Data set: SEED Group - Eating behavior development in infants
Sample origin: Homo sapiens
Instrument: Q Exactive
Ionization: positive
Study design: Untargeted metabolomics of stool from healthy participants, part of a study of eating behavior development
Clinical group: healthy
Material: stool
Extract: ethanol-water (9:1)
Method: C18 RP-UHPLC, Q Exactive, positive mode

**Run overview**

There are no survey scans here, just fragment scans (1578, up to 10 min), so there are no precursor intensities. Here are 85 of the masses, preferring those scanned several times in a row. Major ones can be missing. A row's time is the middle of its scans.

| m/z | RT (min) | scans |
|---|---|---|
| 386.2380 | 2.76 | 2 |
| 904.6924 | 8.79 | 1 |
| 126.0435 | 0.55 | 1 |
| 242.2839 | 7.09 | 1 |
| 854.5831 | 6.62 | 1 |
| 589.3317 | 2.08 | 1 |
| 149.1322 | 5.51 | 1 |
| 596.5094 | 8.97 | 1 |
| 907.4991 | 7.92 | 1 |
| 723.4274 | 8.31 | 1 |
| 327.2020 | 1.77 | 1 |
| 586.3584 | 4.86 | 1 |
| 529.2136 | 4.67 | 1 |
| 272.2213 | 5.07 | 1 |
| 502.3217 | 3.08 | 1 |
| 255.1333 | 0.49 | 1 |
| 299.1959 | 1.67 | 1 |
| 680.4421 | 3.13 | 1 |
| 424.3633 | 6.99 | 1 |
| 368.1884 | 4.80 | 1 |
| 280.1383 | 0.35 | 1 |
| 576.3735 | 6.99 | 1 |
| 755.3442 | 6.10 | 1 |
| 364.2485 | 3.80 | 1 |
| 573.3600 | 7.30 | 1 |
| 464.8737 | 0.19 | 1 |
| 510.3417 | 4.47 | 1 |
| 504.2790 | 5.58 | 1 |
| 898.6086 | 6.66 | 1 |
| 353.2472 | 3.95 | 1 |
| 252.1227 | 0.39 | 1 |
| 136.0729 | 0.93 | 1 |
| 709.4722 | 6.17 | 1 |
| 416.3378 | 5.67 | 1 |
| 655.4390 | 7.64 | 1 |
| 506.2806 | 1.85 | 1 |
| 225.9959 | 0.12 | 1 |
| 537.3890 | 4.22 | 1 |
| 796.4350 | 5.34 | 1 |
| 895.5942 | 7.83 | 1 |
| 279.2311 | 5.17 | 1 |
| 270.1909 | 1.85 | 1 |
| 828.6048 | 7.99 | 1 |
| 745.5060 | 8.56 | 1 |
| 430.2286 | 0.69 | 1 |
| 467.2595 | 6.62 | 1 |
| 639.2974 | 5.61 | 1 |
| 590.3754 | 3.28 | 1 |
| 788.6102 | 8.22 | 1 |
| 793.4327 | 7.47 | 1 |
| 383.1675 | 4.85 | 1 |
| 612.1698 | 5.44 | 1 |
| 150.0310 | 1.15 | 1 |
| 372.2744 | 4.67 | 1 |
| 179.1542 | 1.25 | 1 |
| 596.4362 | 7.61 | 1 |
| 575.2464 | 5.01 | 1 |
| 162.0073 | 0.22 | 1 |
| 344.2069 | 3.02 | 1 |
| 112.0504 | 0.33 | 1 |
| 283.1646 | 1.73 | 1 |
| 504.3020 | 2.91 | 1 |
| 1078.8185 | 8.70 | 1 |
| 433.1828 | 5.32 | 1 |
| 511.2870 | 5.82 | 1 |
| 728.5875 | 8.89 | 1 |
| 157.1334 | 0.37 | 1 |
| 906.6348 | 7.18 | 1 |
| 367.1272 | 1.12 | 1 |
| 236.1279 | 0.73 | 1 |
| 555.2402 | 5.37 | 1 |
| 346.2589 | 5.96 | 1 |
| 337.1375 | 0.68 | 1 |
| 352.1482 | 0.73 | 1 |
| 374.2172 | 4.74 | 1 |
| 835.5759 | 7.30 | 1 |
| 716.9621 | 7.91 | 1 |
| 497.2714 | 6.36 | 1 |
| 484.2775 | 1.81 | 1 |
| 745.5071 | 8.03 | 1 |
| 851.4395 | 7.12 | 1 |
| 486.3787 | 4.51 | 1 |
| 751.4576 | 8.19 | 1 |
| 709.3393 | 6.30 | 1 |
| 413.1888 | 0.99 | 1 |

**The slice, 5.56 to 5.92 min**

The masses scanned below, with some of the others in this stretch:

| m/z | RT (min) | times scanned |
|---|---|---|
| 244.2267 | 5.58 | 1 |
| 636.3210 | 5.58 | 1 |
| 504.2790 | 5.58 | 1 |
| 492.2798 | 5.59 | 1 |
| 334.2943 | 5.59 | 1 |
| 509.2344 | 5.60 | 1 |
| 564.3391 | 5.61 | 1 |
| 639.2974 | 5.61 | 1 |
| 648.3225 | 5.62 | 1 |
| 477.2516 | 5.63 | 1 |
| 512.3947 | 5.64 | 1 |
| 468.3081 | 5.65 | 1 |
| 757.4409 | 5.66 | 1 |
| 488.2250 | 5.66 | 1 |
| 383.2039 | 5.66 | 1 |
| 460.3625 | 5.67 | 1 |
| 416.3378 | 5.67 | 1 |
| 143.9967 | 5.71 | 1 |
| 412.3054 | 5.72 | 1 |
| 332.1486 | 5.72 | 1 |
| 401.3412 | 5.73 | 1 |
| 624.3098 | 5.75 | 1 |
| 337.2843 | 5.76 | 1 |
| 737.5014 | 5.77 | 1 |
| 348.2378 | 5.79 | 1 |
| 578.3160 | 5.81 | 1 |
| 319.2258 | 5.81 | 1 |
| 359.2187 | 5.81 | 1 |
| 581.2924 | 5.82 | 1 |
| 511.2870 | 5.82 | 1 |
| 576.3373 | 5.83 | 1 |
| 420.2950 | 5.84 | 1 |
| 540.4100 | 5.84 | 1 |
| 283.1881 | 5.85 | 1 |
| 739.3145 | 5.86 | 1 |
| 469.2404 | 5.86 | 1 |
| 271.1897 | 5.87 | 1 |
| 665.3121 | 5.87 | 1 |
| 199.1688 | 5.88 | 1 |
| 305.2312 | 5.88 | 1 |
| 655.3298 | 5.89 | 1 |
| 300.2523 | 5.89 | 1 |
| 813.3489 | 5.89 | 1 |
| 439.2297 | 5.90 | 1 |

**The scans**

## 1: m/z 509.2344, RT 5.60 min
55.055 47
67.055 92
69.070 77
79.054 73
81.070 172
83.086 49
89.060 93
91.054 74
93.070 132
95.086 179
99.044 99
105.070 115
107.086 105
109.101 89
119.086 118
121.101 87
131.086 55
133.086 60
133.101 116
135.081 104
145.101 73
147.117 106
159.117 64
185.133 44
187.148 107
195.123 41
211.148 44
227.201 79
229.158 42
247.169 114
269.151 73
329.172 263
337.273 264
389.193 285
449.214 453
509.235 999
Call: Losses from the precursor: C2H4O2 to 449.214, C6H12O6 to 329.172. Fragment formulas: 449.214 C22H34NaO8+, 389.193 C20H30NaO6+, 337.273 C21H37O3+, 329.172 C18H26NaO4+. Best ion formula, uncertain: C24H38NaO10+.

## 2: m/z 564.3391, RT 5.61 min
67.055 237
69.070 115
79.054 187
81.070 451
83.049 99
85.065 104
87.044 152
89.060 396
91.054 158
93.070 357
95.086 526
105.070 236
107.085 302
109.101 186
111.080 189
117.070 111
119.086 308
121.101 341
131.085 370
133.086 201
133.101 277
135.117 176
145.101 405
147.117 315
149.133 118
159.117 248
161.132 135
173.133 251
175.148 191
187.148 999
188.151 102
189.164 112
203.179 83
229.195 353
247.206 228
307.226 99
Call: Fragments with one fitting formula: 145.101 C11H13+, 131.085 C10H11+, 95.086 C7H11+, 89.060 C4H9O2+, 81.070 C6H9+. Possible markers: 89.060 (polyethylene glycol unit). Candidate ion formulas, none certain: C27H50NO11+ 0.23.

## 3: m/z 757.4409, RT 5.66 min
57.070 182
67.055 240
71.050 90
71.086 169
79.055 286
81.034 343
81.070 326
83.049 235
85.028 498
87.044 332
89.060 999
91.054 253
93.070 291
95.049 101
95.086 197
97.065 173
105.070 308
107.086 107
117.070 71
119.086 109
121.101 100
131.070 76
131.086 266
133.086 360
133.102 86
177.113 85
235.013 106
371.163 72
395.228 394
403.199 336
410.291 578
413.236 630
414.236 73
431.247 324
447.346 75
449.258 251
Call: Fragments with one fitting formula: 89.060 C4H9O2+, 87.044 C4H7O2+, 85.028 C4H5O2+, 81.070 C6H9+, 81.034 C5H5O+. Possible markers: 89.060 (polyethylene glycol unit).

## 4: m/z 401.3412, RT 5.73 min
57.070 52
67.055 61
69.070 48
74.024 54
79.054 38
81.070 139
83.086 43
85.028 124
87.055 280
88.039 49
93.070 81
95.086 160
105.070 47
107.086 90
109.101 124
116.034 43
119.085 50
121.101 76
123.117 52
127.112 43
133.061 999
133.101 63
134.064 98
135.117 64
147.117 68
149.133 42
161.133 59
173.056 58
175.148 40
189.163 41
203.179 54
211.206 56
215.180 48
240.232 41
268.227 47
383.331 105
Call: Losses from the precursor: H2O to 383.331. The ion is C27H45O2+. Some main peaks are unassigned, so the spectrum may be mixed.

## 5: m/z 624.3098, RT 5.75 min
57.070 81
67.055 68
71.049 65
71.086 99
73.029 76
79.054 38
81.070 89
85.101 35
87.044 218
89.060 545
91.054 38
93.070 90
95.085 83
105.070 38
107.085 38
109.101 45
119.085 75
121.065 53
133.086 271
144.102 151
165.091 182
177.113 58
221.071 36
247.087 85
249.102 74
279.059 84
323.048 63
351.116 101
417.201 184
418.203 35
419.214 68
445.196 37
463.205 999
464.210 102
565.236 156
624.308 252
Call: Losses from the precursor: C3H9N to 565.236. Fragments with one fitting formula: 144.102 C7H14NO2+, 93.070 C7H9+, 89.060 C4H9O2+, 87.044 C4H7O2+, 71.086 C5H11+. Possible markers: 89.060 (polyethylene glycol unit).

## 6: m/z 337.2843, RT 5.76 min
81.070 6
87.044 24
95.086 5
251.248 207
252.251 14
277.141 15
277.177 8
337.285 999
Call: Best ion formula, uncertain: C20H37N2O2+.

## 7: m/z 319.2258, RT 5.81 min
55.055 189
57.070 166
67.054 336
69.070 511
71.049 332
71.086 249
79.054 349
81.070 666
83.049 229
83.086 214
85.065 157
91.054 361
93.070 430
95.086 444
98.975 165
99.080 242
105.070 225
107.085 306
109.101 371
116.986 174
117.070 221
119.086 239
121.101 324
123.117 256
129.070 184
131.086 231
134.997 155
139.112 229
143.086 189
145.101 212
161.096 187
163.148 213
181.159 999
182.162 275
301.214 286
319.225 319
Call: Losses from the precursor: H2O to 301.214. Fragments with one fitting formula: 109.101 C8H13+, 95.086 C7H11+, 93.070 C7H9+, 81.070 C6H9+, 69.070 C5H9+.

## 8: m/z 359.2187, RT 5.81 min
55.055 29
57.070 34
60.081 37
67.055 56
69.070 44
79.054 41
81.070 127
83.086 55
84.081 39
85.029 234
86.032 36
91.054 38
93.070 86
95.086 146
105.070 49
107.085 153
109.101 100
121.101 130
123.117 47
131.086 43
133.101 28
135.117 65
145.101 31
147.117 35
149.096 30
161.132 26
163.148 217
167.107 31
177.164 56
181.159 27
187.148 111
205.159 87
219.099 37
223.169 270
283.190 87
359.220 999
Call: Fragments with one fitting formula: 163.148 C12H19+, 121.101 C9H13+, 107.085 C8H11+, 95.086 C7H11+, 85.029 C4H5O2+. Possible markers: 85.029 (the acylcarnitine marker). Candidate ion formulas, none certain: C17H31N2O6+ 0.08.

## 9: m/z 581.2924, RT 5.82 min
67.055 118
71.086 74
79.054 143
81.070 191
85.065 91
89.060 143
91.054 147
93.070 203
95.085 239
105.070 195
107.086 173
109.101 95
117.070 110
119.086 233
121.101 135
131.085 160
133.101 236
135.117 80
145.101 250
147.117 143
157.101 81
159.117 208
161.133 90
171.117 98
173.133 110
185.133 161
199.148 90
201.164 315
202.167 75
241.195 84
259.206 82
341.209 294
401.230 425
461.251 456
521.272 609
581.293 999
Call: Losses from the precursor: C2H4O2 to 521.272, C6H12O6 to 401.230. Likely formula C28H46O11 ([M+Na]+, ion C28H46NaO11+). Another ion of the same compound would help confirm this.

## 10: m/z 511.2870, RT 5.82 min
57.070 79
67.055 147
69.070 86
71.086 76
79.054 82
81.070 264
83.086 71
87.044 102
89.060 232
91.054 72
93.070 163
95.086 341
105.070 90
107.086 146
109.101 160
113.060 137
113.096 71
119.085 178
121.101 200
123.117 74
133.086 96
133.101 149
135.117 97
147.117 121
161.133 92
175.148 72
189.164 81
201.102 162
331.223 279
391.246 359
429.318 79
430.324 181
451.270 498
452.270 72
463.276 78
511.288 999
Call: Losses from the precursor: C6H12O6 to 331.223. Fragments with one fitting formula: 121.101 C9H13+, 119.085 C9H11+, 95.086 C7H11+, 89.060 C4H9O2+, 81.070 C6H9+. Possible markers: 89.060 (polyethylene glycol unit). Candidate ion formulas, none certain: C25H44NaO9+ 0.15.

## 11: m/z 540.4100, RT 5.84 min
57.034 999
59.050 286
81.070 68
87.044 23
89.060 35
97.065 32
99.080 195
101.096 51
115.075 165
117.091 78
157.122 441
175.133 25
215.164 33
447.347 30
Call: Fragments: 157.122 C9H17O2+, 117.091 C6H13O2+, 115.075 C6H11O2+, 99.080 C6H11O+, 59.050 C3H7O+, 57.034 C3H5O+. Likely formula C27H54O9 ([M+NH4]+, ion C27H58NO9+). Likely class: Organooxygen compounds.
Chance of each structure for C27H54O9 [M+NH4]+: C=CCOCC(C)OCC(C)OCC(C)OCC(C)OCC(C)OCC(C)OCC(C)OCC(C)O (in silico) 19%; C=CCOC(C)COC(C)COC(C)COC(C)COC(C)COC(C)COC(C)COC(C)CO (in silico) 3%; not listed 78%

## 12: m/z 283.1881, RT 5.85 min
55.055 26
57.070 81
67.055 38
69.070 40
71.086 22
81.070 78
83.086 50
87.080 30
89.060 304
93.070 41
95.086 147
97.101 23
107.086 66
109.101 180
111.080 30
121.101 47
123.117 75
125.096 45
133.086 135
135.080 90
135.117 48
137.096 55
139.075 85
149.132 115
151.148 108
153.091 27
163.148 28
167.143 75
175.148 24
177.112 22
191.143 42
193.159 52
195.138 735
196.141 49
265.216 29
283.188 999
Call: Likely formula C14H28O4 ([M+Na]+, ion C14H28NaO4+).

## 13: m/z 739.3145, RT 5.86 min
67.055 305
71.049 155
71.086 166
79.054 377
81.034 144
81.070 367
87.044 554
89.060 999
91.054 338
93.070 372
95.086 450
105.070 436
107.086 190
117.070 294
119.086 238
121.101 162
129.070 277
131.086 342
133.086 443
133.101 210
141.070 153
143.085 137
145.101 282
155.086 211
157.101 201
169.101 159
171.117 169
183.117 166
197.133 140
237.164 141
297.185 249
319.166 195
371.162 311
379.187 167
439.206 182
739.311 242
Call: Fragments with one fitting formula: 105.070 C8H9+, 95.086 C7H11+, 89.060 C4H9O2+, 87.044 C4H7O2+, 79.054 C6H7+. Possible markers: 89.060 (polyethylene glycol unit). Candidate ion formulas, none certain: C29H56O19P+ 0.67; C34H52NaO16+ 0.20; C36H51O16+ 0.13. If right, neutral C29H55O19P, [M+H]+.

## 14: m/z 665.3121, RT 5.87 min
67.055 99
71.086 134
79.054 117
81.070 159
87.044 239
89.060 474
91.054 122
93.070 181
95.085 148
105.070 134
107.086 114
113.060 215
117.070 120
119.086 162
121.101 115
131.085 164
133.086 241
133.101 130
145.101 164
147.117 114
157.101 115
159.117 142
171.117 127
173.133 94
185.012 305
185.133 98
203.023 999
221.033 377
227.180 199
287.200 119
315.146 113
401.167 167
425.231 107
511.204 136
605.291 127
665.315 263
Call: Losses from the precursor: C2H4O2 to 605.291. Likely formula C32H50O13 ([M+Na]+, ion C32H50NaO13+). Another ion of the same compound would help confirm this.

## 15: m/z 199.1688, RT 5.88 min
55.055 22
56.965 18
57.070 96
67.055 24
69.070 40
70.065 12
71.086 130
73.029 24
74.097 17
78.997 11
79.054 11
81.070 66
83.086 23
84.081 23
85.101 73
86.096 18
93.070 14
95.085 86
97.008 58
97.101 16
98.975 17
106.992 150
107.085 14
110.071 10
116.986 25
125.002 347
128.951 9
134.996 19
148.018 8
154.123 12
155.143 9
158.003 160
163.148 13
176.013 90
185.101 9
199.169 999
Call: Best ion formula, uncertain: C12H23O2+. This scan alone may not settle the call.

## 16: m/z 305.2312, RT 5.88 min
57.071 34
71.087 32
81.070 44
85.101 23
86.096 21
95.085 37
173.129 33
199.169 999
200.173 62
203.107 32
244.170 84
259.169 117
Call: Fragments: 199.169 C12H23O2+, 81.070 C6H9+. Likely 2-[2-(2-hydroxyethoxy)ethoxy]ethyl decanoate, CCCCCCCCCC(=O)OCCOCCOCCO (C16H32O5, [M+H]+). Likely class: Fatty Acyls.
Chance of each structure for C16H32O5 [M+H]+: 2-[2-(2-hydroxyethoxy)ethoxy]ethyl decanoate, CCCCCCCCCC(=O)OCCOCCOCCO 76%; not listed 24%

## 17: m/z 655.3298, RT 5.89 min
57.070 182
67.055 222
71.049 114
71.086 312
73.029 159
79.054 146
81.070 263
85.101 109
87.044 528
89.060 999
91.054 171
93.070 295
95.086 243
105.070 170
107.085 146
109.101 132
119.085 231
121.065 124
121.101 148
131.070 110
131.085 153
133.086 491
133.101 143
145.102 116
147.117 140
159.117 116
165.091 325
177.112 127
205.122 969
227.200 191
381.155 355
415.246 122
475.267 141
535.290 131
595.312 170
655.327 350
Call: Losses from the precursor: C6H12O6 to 475.267. Fragments with one fitting formula: 93.070 C7H9+, 89.060 C4H9O2+, 87.044 C4H7O2+, 81.070 C6H9+, 71.086 C5H11+. Possible markers: 89.060 (polyethylene glycol unit). Candidate ion formulas, none certain: C33H51O13+ 0.21.

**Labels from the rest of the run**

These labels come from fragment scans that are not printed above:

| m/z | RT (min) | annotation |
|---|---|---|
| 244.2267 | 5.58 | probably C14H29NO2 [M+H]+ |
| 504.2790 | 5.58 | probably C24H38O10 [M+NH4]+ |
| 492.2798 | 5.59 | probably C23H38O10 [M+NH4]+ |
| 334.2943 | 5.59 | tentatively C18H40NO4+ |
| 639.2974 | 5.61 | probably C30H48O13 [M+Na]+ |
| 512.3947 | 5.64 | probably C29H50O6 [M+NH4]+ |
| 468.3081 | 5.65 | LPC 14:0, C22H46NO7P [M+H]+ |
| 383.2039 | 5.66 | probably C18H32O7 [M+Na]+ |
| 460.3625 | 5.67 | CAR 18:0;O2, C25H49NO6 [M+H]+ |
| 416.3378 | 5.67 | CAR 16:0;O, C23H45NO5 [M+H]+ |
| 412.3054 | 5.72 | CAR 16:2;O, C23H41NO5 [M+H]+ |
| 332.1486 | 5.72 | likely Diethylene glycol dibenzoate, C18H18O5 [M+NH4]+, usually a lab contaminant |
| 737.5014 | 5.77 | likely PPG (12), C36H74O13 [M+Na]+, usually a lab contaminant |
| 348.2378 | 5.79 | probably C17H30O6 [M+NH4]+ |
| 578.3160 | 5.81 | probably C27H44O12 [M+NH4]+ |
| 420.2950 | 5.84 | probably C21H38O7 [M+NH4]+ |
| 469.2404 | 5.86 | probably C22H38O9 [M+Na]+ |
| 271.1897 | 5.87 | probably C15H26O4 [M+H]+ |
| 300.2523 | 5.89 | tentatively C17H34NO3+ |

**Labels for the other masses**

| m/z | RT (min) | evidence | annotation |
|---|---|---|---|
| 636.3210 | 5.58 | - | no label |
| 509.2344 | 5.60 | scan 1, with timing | probably [M+Na]+ of the molecule that gives 504.2790 (C24H38O10) |
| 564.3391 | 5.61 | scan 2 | no label |
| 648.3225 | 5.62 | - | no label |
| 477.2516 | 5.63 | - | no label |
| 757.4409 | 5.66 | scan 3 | no label |
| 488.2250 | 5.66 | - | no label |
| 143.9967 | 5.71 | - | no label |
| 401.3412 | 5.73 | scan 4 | probably C27H45O2+ (the spectrum may be mixed) |
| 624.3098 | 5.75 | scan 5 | no label |
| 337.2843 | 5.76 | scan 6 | tentatively C20H37N2O2+ |
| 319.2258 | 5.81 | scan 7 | no label |
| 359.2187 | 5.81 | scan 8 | no label |
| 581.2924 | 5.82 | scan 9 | probably C28H46O11 [M+Na]+ |
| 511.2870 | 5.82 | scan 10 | no label |
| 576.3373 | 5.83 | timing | probably [M+NH4]+ of the molecule that gives 581.2924 (C28H46O11) |
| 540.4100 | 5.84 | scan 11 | probably C27H54O9 [M+NH4]+ |
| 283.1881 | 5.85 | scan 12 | probably C14H28O4 [M+Na]+ |
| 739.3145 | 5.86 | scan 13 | no label |
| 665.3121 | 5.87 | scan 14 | probably C32H50O13 [M+Na]+ |
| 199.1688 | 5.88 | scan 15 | tentatively C12H23O2+ |
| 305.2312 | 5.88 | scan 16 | likely 2-[2-(2-hydroxyethoxy)ethoxy]ethyl decanoate, C16H32O5 [M+H]+, usually a lab contaminant |
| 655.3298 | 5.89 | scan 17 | no label |
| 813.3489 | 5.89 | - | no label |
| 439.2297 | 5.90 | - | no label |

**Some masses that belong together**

- At 5.58 min, 2 masses probably come from one molecule, C24H38O10: 504.2790 [M+NH4]+ and 509.2344 [M+Na]+.
- At 5.82 min, 2 masses probably come from one molecule, C28H46O11: 581.2924 [M+Na]+ and 576.3373 [M+NH4]+.